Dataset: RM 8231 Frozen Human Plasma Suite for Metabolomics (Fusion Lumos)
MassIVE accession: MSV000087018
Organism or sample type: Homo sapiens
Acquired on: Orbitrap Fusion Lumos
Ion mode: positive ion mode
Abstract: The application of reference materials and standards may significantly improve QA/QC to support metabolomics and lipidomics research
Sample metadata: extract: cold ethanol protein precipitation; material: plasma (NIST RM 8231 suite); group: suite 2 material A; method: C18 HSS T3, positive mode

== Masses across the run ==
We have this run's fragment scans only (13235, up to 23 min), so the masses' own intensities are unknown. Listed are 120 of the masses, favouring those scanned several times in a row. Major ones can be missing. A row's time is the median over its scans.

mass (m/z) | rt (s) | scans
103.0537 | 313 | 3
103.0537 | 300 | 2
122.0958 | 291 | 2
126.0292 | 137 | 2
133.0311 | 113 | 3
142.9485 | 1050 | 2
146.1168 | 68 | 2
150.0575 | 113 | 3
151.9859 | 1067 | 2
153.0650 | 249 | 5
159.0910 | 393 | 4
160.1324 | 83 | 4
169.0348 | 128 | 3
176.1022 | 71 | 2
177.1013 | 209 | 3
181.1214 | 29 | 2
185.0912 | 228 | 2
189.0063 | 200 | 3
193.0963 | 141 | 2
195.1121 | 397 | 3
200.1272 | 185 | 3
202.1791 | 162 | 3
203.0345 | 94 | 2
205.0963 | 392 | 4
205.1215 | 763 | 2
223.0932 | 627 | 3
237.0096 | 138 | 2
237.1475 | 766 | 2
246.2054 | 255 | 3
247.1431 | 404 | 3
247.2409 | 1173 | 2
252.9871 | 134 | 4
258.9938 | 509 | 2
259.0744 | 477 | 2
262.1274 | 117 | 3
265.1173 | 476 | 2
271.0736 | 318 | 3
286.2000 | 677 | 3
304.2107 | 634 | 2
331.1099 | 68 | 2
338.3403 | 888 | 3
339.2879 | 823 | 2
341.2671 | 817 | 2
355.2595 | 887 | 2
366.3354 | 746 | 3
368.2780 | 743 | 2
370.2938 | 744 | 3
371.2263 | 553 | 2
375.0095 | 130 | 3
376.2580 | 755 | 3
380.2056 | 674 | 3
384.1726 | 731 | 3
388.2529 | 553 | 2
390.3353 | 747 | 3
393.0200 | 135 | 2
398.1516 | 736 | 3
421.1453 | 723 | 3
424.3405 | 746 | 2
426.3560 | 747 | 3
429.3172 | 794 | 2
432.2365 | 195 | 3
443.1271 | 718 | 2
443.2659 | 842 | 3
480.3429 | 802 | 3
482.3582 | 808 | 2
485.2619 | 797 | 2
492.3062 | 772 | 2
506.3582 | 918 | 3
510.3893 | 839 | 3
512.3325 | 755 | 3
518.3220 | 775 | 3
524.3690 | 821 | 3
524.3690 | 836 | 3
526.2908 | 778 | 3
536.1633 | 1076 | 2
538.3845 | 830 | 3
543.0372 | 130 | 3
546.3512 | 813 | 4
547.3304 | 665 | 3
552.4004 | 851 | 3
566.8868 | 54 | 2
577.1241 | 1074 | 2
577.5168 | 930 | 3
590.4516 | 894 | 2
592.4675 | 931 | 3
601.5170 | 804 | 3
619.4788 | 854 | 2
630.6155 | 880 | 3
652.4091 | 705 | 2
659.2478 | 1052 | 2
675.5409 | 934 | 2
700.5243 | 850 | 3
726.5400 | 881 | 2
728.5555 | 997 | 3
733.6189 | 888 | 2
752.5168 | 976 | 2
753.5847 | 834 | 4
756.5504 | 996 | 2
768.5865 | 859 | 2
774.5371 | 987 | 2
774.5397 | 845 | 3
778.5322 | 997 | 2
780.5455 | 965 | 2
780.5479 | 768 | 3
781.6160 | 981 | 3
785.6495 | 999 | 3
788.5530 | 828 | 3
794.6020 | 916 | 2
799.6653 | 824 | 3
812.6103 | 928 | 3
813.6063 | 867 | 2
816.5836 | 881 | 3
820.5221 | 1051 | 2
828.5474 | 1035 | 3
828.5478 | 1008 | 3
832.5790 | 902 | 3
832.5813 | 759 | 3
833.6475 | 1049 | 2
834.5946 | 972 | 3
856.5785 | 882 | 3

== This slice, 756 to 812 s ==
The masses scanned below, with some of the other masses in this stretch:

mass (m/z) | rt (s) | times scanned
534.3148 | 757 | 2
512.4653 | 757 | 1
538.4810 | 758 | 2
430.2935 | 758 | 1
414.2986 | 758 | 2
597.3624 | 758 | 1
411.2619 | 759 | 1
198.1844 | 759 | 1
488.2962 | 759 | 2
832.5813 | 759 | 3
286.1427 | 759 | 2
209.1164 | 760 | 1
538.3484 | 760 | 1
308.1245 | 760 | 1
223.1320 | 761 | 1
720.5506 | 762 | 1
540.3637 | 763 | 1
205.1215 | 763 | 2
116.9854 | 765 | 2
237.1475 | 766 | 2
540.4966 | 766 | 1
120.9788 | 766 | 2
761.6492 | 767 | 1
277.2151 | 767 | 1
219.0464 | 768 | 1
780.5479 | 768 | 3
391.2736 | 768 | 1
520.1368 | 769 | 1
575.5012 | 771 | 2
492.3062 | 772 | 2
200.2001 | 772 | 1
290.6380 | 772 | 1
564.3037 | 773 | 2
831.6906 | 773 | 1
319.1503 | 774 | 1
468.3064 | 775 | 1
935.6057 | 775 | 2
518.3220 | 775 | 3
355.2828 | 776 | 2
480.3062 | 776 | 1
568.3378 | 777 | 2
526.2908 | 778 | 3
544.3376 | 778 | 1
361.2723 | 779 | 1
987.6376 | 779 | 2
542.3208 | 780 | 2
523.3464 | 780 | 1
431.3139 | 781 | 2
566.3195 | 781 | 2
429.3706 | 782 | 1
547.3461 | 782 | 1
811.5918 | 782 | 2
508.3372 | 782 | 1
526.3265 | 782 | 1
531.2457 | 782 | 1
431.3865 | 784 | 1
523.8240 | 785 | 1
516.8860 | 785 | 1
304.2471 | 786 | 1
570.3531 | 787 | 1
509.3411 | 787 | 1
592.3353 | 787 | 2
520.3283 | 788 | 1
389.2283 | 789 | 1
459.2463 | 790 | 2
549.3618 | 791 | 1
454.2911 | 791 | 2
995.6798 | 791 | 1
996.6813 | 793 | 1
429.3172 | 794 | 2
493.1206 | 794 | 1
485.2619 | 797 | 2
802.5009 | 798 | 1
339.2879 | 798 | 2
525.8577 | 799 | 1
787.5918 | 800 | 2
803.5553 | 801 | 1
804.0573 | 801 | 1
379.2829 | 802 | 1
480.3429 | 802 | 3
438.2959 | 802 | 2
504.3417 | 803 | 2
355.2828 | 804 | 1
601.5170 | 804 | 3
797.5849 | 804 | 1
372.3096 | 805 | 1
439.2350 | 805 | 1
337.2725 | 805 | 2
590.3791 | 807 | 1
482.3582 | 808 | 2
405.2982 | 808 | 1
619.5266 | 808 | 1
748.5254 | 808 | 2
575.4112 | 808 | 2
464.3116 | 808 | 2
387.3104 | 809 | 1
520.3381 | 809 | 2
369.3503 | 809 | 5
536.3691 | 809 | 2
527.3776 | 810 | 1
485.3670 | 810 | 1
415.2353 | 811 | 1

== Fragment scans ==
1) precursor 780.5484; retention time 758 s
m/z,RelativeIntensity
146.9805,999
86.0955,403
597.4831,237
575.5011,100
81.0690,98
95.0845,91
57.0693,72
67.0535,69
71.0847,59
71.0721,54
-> Ion C42H80NNaO8P+, likely [M+Na]+ of C42H80NO8P; structure open. Confidence 0.82. Likely class: Glycerophospholipids.
Annotated peaks: 57.0693: C4H9+; 67.0535: C5H7+; 71.0847: C5H11+; 81.0690: C6H9+; 86.0955: C5H12N+; 95.0845: C7H11+; 146.9805: C2H5NaO4P+; 597.4831: C39H65O4+

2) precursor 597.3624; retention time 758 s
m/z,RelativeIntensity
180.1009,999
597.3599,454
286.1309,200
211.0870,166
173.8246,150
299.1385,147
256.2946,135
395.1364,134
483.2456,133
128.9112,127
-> [M+H]+ of C33H48N4O6; best candidate, uncertain: Stercobilinogen, CCC1C(=O)NC(Cc2[nH]c(Cc3[nH]c(CC4NC(=O)C(C)C4CC)c(C)c3CCC(=O)O)c(CCC(=O)O)c2C)C1C. Confidence 0.60.
Annotated peaks: 180.1009: C10H14NO2+; 286.1309: C19H16N3+; 299.1385: C20H17N3+•; 483.2456: C27H35N2O6+; 597.3599: C33H49N4O6+ (precursor)

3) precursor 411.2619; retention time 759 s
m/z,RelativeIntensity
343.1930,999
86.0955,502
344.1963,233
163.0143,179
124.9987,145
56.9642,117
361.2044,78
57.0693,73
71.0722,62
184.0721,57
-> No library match. No formula scored well. By mass alone: 86.0955 C5H12N+, 57.0693 C4H9+.

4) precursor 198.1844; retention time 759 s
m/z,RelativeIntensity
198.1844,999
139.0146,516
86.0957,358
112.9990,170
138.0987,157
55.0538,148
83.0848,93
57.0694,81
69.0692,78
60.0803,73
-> Ion formula C12H24NO+; adduct and structure open. This scan alone may not settle the call. Confidence 0.96.
Annotated peaks: 55.0538: C4H7+; 57.0694: C4H9+; 60.0803: C3H10N+; 69.0692: C5H9+; 83.0848: C6H11+; 86.0957: C5H12N+; 198.1844: C12H24NO+ (precursor)

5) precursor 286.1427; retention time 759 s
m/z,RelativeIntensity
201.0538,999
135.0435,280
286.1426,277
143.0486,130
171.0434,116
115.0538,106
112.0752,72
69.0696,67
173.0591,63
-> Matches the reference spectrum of Piperine. Formula C17H19NO3, ion [M+H]+, structure O=C(C=CC=Cc1ccc2c(c1)OCO2)N1CCCCC1. Isomers are not excluded. (Alkaloids and derivatives).
Annotated peaks: 69.0696: C5H9+; 112.0752: C6H10NO+; 115.0538: C9H7+; 135.0435: C8H7O2+; 143.0486: C10H7O+; 171.0434: C11H7O2+; 173.0591: C11H9O2+; 201.0538: C12H9O3+ (loss of C5H11N); 286.1426: C17H20NO3+ (precursor)

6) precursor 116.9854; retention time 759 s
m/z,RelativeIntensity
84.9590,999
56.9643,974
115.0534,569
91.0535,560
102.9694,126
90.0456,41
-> Likely calcium adduct ion: CaC2H5O3+. Confidence 0.54.

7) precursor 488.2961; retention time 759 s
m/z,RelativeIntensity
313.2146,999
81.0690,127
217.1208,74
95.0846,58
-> Ion C26H43NNaO6+, likely [M+Na]+ of C26H43NO6; structure open. Confidence 0.78. Likely class: Steroids and steroid derivatives. This scan alone may not settle the call.
Annotated peaks: 81.0690: C6H9+; 95.0846: C7H11+; 217.1208: C14H17O2+; 313.2146: C21H29O2+
Structure candidates for C26H43NO6 [M+Na]+, most likely first: 0.22 CC(CCC(=O)NCC(=O)O)C1CCC2C3CC(O)C4CC(O)CCC4(C)C3CC(O)C12C; 0.08 glycocholic acid, CC(CCC(=O)NCC(=O)O)C1CCC2C3C(O)CC4CC(O)CCC4(C)C3CC(O)C12C; 0.07 glycohyocholic acid, CC(CCC(=O)NCC(=O)O)C1CCC2C3C(O)C(O)C4CC(O)CCC4(C)C3CCC12C; 0.06 CC(CCC(=O)NCC(=O)O)C1CCC2C3(O)CCC4CC(O)CCC4(C)C3CC(O)C12C; 0.57 none of these

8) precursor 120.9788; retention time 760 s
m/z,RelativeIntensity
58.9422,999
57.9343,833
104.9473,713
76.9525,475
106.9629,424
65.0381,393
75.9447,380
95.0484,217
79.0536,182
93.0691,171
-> Likely inorganic or metal-containing ion. Confidence 0.80.

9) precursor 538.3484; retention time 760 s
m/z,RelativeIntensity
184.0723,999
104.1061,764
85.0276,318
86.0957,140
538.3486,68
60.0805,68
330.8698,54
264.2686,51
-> Likely the lipid LPC 18:1;O (C26H52NO8P, [M+H]+). Confidence 0.89.
Annotated peaks: 60.0805: C3H10N+; 85.0276: C4H5O2+; 86.0957: C5H12N+; 104.1061: C5H14NO+; 184.0723: C5H15NO4P+; 538.3486: C26H53NO8P+ (precursor)

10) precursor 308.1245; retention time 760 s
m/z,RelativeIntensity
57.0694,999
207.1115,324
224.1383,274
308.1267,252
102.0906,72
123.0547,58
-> Appears at about the same time as scan 5, and the two masses fit one molecule, C17H19NO3, as [M+H]+ there and [M+Na]+ here. [M+Na]+ of C17H19NO3, probably Piperine, O=C(C=CC=Cc1ccc2c(c1)OCO2)N1CCCCC1. Confidence 0.80.
Annotated peaks: 57.0694: C4H9+; 102.0906: C5H12NO+; 224.1383: C14H19NNa+ (loss of C3O3); 308.1267: C17H19NNaO3+ (precursor)
Structure candidates for C17H19NO3 [M+Na]+, most likely first: 0.80 Piperine, O=C(C=CC=Cc1ccc2c(c1)OCO2)N1CCCCC1; 0.20 none of these

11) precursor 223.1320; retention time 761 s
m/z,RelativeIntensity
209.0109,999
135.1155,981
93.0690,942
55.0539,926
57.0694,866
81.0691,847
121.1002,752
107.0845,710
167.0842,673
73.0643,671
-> Ion C13H19O3+, likely [M+H]+ of C13H18O3; structure open. Confidence 0.74.
Annotated peaks: 55.0539: C4H7+; 57.0694: C4H9+; 73.0643: C4H9O+; 81.0691: C6H9+; 93.0690: C7H9+; 107.0845: C8H11+; 121.1002: C9H13+; 135.1155: C10H15+ (loss of C3H4O3)

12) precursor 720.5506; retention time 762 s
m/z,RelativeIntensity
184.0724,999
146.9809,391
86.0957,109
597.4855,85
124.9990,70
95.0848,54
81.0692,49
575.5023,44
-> A weak lead: PE 34:0, C39H78NO8P, [M+H]+. Confidence 0.69.
Annotated peaks: 81.0692: C6H9+; 86.0957: C5H12N+; 95.0848: C7H11+; 124.9990: C2H6O4P+; 184.0724: C5H15NO4P+

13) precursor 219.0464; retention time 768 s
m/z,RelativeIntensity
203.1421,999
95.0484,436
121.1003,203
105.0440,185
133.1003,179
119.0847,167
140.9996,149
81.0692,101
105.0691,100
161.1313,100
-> Ion formula C12H11O2S+; adduct and structure open.

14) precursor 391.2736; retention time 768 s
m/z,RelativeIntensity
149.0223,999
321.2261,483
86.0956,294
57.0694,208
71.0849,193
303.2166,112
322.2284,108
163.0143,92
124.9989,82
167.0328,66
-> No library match. No formula scored well. By mass alone: 86.0956 C5H12N+, 71.0849 C5H11+, 57.0694 C4H9+. Often a marker: 86.0956 (leucine or isoleucine immonium); isomers are possible.

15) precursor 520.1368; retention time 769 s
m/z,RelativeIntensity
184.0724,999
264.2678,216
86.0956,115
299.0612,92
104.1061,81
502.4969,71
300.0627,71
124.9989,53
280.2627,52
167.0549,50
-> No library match. No formula scored well. By mass alone: 104.1061 C5H14NO+, 86.0956 C5H12N+.

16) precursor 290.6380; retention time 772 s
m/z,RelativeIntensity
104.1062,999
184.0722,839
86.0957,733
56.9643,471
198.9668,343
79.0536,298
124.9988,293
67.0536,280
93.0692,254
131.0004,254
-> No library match. No formula scored well. By mass alone: 86.0957 C5H12N+, 79.0536 C6H7+, 67.0536 C5H7+.

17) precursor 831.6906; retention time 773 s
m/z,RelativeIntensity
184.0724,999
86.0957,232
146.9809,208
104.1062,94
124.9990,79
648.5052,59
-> Ion formula probably C47H96N2O7P+. Another ion of the same compound would help confirm this. Confidence 0.79.
Annotated peaks: 86.0957: C5H12N+; 104.1062: C5H14NO+; 124.9990: C2H6O4P+; 184.0724: C5H15NO4P+

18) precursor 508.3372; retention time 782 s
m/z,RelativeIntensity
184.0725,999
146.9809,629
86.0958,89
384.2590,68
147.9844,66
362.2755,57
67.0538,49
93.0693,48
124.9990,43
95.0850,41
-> A weak lead: LPC 17:1, C25H50NO7P, [M+H]+. Confidence 0.58.
Annotated peaks: 67.0538: C5H7+; 86.0958: C5H12N+; 93.0693: C7H9+; 95.0850: C7H11+; 124.9990: C2H6O4P+; 184.0725: C5H15NO4P+

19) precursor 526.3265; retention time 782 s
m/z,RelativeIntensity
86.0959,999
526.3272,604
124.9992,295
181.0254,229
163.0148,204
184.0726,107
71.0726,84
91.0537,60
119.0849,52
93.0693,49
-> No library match. No formula scored well. By mass alone: 119.0849 C9H11+, 91.0537 C7H7+, 86.0959 C5H12N+.

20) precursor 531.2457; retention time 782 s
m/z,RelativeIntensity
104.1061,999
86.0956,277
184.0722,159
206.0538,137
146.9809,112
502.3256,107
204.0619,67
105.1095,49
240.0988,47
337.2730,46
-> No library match. No formula scored well. By mass alone: 104.1061 C5H14NO+, 86.0956 C5H12N+. Often a marker: 104.1061 (choline); isomers are possible.

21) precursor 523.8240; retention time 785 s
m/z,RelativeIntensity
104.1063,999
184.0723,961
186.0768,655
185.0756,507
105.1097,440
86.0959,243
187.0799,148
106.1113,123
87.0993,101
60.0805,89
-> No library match. No formula scored well. By mass alone: 104.1063 C5H14NO+, 86.0959 C5H12N+, 60.0805 C3H10N+. Often a marker: 104.1063 (choline); isomers are possible.

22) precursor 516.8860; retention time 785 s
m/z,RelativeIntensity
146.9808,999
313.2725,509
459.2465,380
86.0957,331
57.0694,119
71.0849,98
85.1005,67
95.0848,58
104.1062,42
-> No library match. No formula scored well. By mass alone: 95.0848 C7H11+, 86.0957 C5H12N+, 85.1005 C6H13+, 71.0849 C5H11+, 57.0694 C4H9+.

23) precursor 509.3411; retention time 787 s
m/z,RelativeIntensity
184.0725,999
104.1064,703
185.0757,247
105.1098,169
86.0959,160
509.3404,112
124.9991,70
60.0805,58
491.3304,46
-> A weak lead: LPC 17:1, C25H50NO7P, [M+H]+. What was isolated is the M+1 isotope of that ion. Confidence 0.69.

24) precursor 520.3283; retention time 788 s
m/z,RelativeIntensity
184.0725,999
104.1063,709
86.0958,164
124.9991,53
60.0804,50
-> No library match. No formula scored well. By mass alone: 104.1063 C5H14NO+, 86.0958 C5H12N+, 60.0804 C3H10N+. Often a marker: 104.1063 (choline); isomers are possible.

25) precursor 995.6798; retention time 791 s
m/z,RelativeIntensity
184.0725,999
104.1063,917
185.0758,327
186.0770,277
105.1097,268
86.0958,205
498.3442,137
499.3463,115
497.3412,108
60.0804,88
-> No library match. No formula scored well. By mass alone: 104.1063 C5H14NO+, 86.0958 C5H12N+, 60.0804 C3H10N+. Often a marker: 104.1063 (choline); isomers are possible.

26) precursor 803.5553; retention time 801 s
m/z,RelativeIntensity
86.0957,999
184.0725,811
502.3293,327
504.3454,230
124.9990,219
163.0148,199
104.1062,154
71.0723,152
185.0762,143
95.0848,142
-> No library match. No formula scored well. By mass alone: 104.1062 C5H14NO+, 95.0848 C7H11+, 86.0957 C5H12N+. Often a marker: 104.1062 (choline); isomers are possible.

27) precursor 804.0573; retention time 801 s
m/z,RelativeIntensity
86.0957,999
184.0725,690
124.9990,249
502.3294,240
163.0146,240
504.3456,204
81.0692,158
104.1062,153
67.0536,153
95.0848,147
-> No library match. No formula scored well. By mass alone: 104.1062 C5H14NO+, 95.0848 C7H11+, 86.0957 C5H12N+, 81.0692 C6H9+, 67.0536 C5H7+. Often a marker: 104.1062 (choline); isomers are possible.

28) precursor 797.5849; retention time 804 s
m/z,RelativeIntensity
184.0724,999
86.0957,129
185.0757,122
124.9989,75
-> Ion formula probably C45H83NO8P+.

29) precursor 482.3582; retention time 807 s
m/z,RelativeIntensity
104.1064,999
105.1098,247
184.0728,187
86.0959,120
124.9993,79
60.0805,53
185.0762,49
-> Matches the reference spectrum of LPC O-16:0: C24H52NO6P, ion [M+H]+. Class: ether lysophosphatidylcholine.
Annotated peaks: 60.0805: C3H10N+; 86.0959: C5H12N+; 104.1064: C5H14NO+; 124.9993: C2H6O4P+; 184.0728: C5H15NO4P+

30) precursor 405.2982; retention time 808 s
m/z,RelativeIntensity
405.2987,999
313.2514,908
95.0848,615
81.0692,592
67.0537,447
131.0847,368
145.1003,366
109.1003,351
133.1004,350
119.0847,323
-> Ion formula C25H41O4+; adduct and structure open. Confidence 1.00. Likely class: Glycerolipids.
Annotated peaks: 67.0537: C5H7+; 81.0692: C6H9+; 95.0848: C7H11+; 109.1003: C8H13+; 119.0847: C9H11+; 131.0847: C10H11+; 133.1004: C10H13+; 145.1003: C11H13+; 405.2987: C25H41O4+ (precursor)

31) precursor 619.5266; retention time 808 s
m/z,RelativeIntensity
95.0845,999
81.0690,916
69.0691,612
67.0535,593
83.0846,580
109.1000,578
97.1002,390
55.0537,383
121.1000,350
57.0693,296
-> Ion C39H71O5+, likely [M+H]+ of C39H70O5; structure open. Confidence 0.81.
Annotated peaks: 55.0537: C4H7+; 57.0693: C4H9+; 67.0535: C5H7+; 69.0691: C5H9+; 81.0690: C6H9+; 83.0846: C6H11+; 95.0845: C7H11+; 97.1002: C7H13+; 109.1000: C8H13+; 121.1000: C9H13+

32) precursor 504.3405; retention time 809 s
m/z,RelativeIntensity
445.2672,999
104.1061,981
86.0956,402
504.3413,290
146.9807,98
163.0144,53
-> Appears at about the same time as scan 29, and the two masses fit one molecule, C24H52NO6P, as [M+H]+ there and [M+Na]+ here. A weak lead: LPC O-16:0, C24H52NO6P, [M+Na]+. Confidence 0.63.
Annotated peaks: 86.0956: C5H12N+; 104.1061: C5H14NO+; 146.9807: C2H5NaO4P+; 445.2672: C21H43NaO6P+ (loss of C3H9N); 504.3413: C24H52NNaO6P+ (precursor)

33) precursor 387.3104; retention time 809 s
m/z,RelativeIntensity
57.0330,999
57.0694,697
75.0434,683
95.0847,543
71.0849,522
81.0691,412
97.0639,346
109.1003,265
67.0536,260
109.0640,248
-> Ion formula probably C22H43O5+. This scan alone may not settle the call. Confidence 0.69.
Annotated peaks: 57.0330: C3H5O+; 57.0694: C4H9+; 67.0536: C5H7+; 71.0849: C5H11+; 75.0434: C3H7O2+; 81.0691: C6H9+; 95.0847: C7H11+; 97.0639: C6H9O+; 109.0640: C7H9O+; 109.1003: C8H13+

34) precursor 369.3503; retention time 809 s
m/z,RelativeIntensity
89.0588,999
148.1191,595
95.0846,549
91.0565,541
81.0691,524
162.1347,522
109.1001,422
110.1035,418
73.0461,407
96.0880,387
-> Ion formula C27H45+; adduct and structure open. This scan alone may not settle the call. Some main peaks are unassigned, so the spectrum may be mixed.

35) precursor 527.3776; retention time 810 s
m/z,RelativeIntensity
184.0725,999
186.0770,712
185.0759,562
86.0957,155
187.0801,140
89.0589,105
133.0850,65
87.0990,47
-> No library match. Tentative formulas, best first: C27H51N4O6+ 0.19. By mass alone: 133.0850 C6H13O3+, 89.0589 C4H9O2+, 86.0957 C5H12N+.

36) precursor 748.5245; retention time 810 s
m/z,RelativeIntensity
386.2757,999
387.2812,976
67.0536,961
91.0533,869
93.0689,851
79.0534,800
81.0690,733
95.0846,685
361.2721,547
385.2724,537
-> Ion formula probably C43H75NO7P+. Confidence 0.84. Likely class: Glycerophospholipids.
Annotated peaks: 67.0536: C5H7+; 79.0534: C6H7+; 81.0690: C6H9+; 91.0533: C7H7+; 93.0689: C7H9+; 95.0846: C7H11+; 361.2721: C23H37O3+

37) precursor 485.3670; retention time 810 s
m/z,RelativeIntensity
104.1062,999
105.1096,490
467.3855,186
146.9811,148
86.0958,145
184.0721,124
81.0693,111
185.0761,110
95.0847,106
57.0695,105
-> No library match. No formula scored well. By mass alone: 104.1062 C5H14NO+, 95.0847 C7H11+, 86.0958 C5H12N+, 81.0693 C6H9+, 57.0695 C4H9+. Often a marker: 104.1062 (choline); isomers are possible.

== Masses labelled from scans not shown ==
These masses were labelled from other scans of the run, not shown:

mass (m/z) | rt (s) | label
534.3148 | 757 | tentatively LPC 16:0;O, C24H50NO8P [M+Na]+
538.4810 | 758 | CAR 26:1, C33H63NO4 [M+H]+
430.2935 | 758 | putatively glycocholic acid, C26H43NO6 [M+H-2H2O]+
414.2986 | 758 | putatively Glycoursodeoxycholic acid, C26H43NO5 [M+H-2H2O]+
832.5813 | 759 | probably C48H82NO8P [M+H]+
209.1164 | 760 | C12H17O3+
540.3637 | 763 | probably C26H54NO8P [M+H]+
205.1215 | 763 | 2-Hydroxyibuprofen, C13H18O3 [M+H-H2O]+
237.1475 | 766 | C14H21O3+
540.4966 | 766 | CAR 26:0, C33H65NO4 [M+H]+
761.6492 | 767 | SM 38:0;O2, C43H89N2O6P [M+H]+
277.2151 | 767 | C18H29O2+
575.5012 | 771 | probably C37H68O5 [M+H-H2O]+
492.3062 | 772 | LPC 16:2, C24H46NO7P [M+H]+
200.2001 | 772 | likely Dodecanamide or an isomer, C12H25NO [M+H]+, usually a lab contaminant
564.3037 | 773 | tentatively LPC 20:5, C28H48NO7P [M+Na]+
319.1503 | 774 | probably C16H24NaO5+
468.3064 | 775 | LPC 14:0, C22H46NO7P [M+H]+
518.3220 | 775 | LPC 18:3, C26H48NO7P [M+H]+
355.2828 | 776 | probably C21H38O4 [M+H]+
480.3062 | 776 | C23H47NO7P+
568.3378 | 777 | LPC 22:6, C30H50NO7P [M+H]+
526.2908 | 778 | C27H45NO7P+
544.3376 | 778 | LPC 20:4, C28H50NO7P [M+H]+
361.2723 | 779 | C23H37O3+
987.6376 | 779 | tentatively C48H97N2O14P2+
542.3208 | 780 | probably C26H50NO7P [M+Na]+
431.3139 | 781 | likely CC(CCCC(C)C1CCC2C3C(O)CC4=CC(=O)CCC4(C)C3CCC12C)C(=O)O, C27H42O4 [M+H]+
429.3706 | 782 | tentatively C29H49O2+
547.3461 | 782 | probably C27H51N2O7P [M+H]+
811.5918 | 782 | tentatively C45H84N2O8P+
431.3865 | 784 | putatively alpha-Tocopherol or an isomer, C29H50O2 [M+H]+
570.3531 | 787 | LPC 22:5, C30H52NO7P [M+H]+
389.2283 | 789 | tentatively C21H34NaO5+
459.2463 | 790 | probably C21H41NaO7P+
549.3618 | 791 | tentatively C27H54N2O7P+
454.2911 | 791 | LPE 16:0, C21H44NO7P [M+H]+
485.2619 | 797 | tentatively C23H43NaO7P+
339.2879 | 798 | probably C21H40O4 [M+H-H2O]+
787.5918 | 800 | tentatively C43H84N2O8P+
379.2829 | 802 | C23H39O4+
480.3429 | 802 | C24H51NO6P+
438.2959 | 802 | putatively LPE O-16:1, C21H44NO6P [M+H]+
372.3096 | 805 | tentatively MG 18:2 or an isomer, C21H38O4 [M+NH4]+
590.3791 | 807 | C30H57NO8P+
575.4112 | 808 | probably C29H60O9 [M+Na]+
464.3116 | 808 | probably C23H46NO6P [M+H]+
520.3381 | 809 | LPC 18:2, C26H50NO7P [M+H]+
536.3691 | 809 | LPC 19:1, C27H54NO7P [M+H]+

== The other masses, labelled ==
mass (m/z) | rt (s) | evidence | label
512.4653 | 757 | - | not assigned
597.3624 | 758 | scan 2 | tentatively Stercobilinogen, C33H48N4O6 [M+H]+
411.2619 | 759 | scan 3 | not assigned
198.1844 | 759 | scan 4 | probably C12H24NO+
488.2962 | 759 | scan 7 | probably C26H43NO6 [M+Na]+
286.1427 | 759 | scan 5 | putatively Piperine, C17H19NO3 [M+H]+
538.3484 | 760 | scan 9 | likely LPC 18:1;O, C26H52NO8P [M+H]+
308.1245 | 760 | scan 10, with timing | probably [M+Na]+ of the molecule that gives 286.1427 (putatively Piperine)
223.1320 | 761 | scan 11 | probably C13H18O3 [M+H]+
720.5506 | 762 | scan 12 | tentatively PE 34:0, C39H78NO8P [M+H]+
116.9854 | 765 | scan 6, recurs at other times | probably a calcium adduct ion (perhaps background, or a peak's tail)
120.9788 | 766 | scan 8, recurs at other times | probably an inorganic or metal-containing ion (perhaps background, or a peak's tail)
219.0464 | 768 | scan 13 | probably C12H11O2S+
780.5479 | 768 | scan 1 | probably C42H80NO8P [M+Na]+
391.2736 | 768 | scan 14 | not assigned
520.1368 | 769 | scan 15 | not assigned
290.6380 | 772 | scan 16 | not assigned
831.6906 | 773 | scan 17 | tentatively C47H96N2O7P+
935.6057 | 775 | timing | probably [2M+H]+ of the molecule that gives 468.3064 (LPC 14:0)
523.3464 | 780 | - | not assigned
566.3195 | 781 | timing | probably [M+Na]+ of the molecule that gives 544.3376 (LPC 20:4)
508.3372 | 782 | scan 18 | tentatively LPC 17:1, C25H50NO7P [M+H]+
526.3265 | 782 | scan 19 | not assigned
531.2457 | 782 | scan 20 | not assigned
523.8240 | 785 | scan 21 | not assigned
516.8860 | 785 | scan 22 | not assigned
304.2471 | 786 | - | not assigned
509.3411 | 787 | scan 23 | perhaps an isotope peak of C25H51NO7P+
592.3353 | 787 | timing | probably [M+Na]+ of the molecule that gives 570.3531 (LPC 22:5)
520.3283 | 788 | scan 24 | not assigned
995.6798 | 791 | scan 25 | not assigned
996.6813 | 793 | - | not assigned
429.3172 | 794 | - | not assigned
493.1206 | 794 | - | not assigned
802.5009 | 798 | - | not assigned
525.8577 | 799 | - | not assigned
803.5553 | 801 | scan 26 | not assigned
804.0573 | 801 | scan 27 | not assigned
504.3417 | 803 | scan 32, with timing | probably [M+Na]+ of the molecule that gives 482.3582 (putatively LPC O-16:0)
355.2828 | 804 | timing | probably [M+H]+ of the molecule that gives 372.3096 (tentatively MG 18:2 or an isomer)
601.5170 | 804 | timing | probably [M+H-H2O]+ of the molecule that gives 619.5266 (C39H70O5)
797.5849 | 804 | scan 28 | perhaps an isotope peak of C45H83NO8P+
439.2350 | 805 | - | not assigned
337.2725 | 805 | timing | probably [M+H-H2O]+ of the molecule that gives 372.3096 (tentatively MG 18:2 or an isomer)
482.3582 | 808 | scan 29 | putatively LPC O-16:0, C24H52NO6P [M+H]+
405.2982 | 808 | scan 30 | C25H41O4+
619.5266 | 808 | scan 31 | probably C39H70O5 [M+H]+
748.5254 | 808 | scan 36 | tentatively C43H75NO7P+
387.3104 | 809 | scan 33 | tentatively C22H43O5+
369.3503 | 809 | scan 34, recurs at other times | probably C27H45+ (the spectrum may be mixed) (perhaps background, or a peak's tail)
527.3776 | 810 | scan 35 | not assigned
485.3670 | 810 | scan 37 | not assigned
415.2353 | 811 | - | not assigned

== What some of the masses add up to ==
- At 759 s, 2 masses probably come from one molecule, putatively Piperine (C17H19NO3): 286.1427 [M+H]+ and 308.1245 [M+Na]+.
- At 775 s, 2 masses probably come from one molecule, LPC 14:0 (C22H46NO7P): 468.3064 [M+H]+ and 935.6057 [2M+H]+.
- At 778 s, 2 masses probably come from one molecule, LPC 20:4 (C28H50NO7P): 544.3376 [M+H]+ and 566.3195 [M+Na]+.
- At 787 s, 2 masses probably come from one molecule, LPC 22:5 (C30H52NO7P): 570.3531 [M+H]+ and 592.3353 [M+Na]+.
- At 805 s, 3 masses probably come from one molecule, tentatively MG 18:2 or an isomer (C21H38O4): 372.3096 [M+NH4]+, 355.2828 [M+H]+ and 337.2725 [M+H-H2O]+.
- At 808 s, 2 masses probably come from one molecule, putatively LPC O-16:0 (C24H52NO6P): 482.3582 [M+H]+ and 504.3417 [M+Na]+.
- At 808 s, 2 masses probably come from one molecule, C39H70O5: 619.5266 [M+H]+ and 601.5170 [M+H-H2O]+.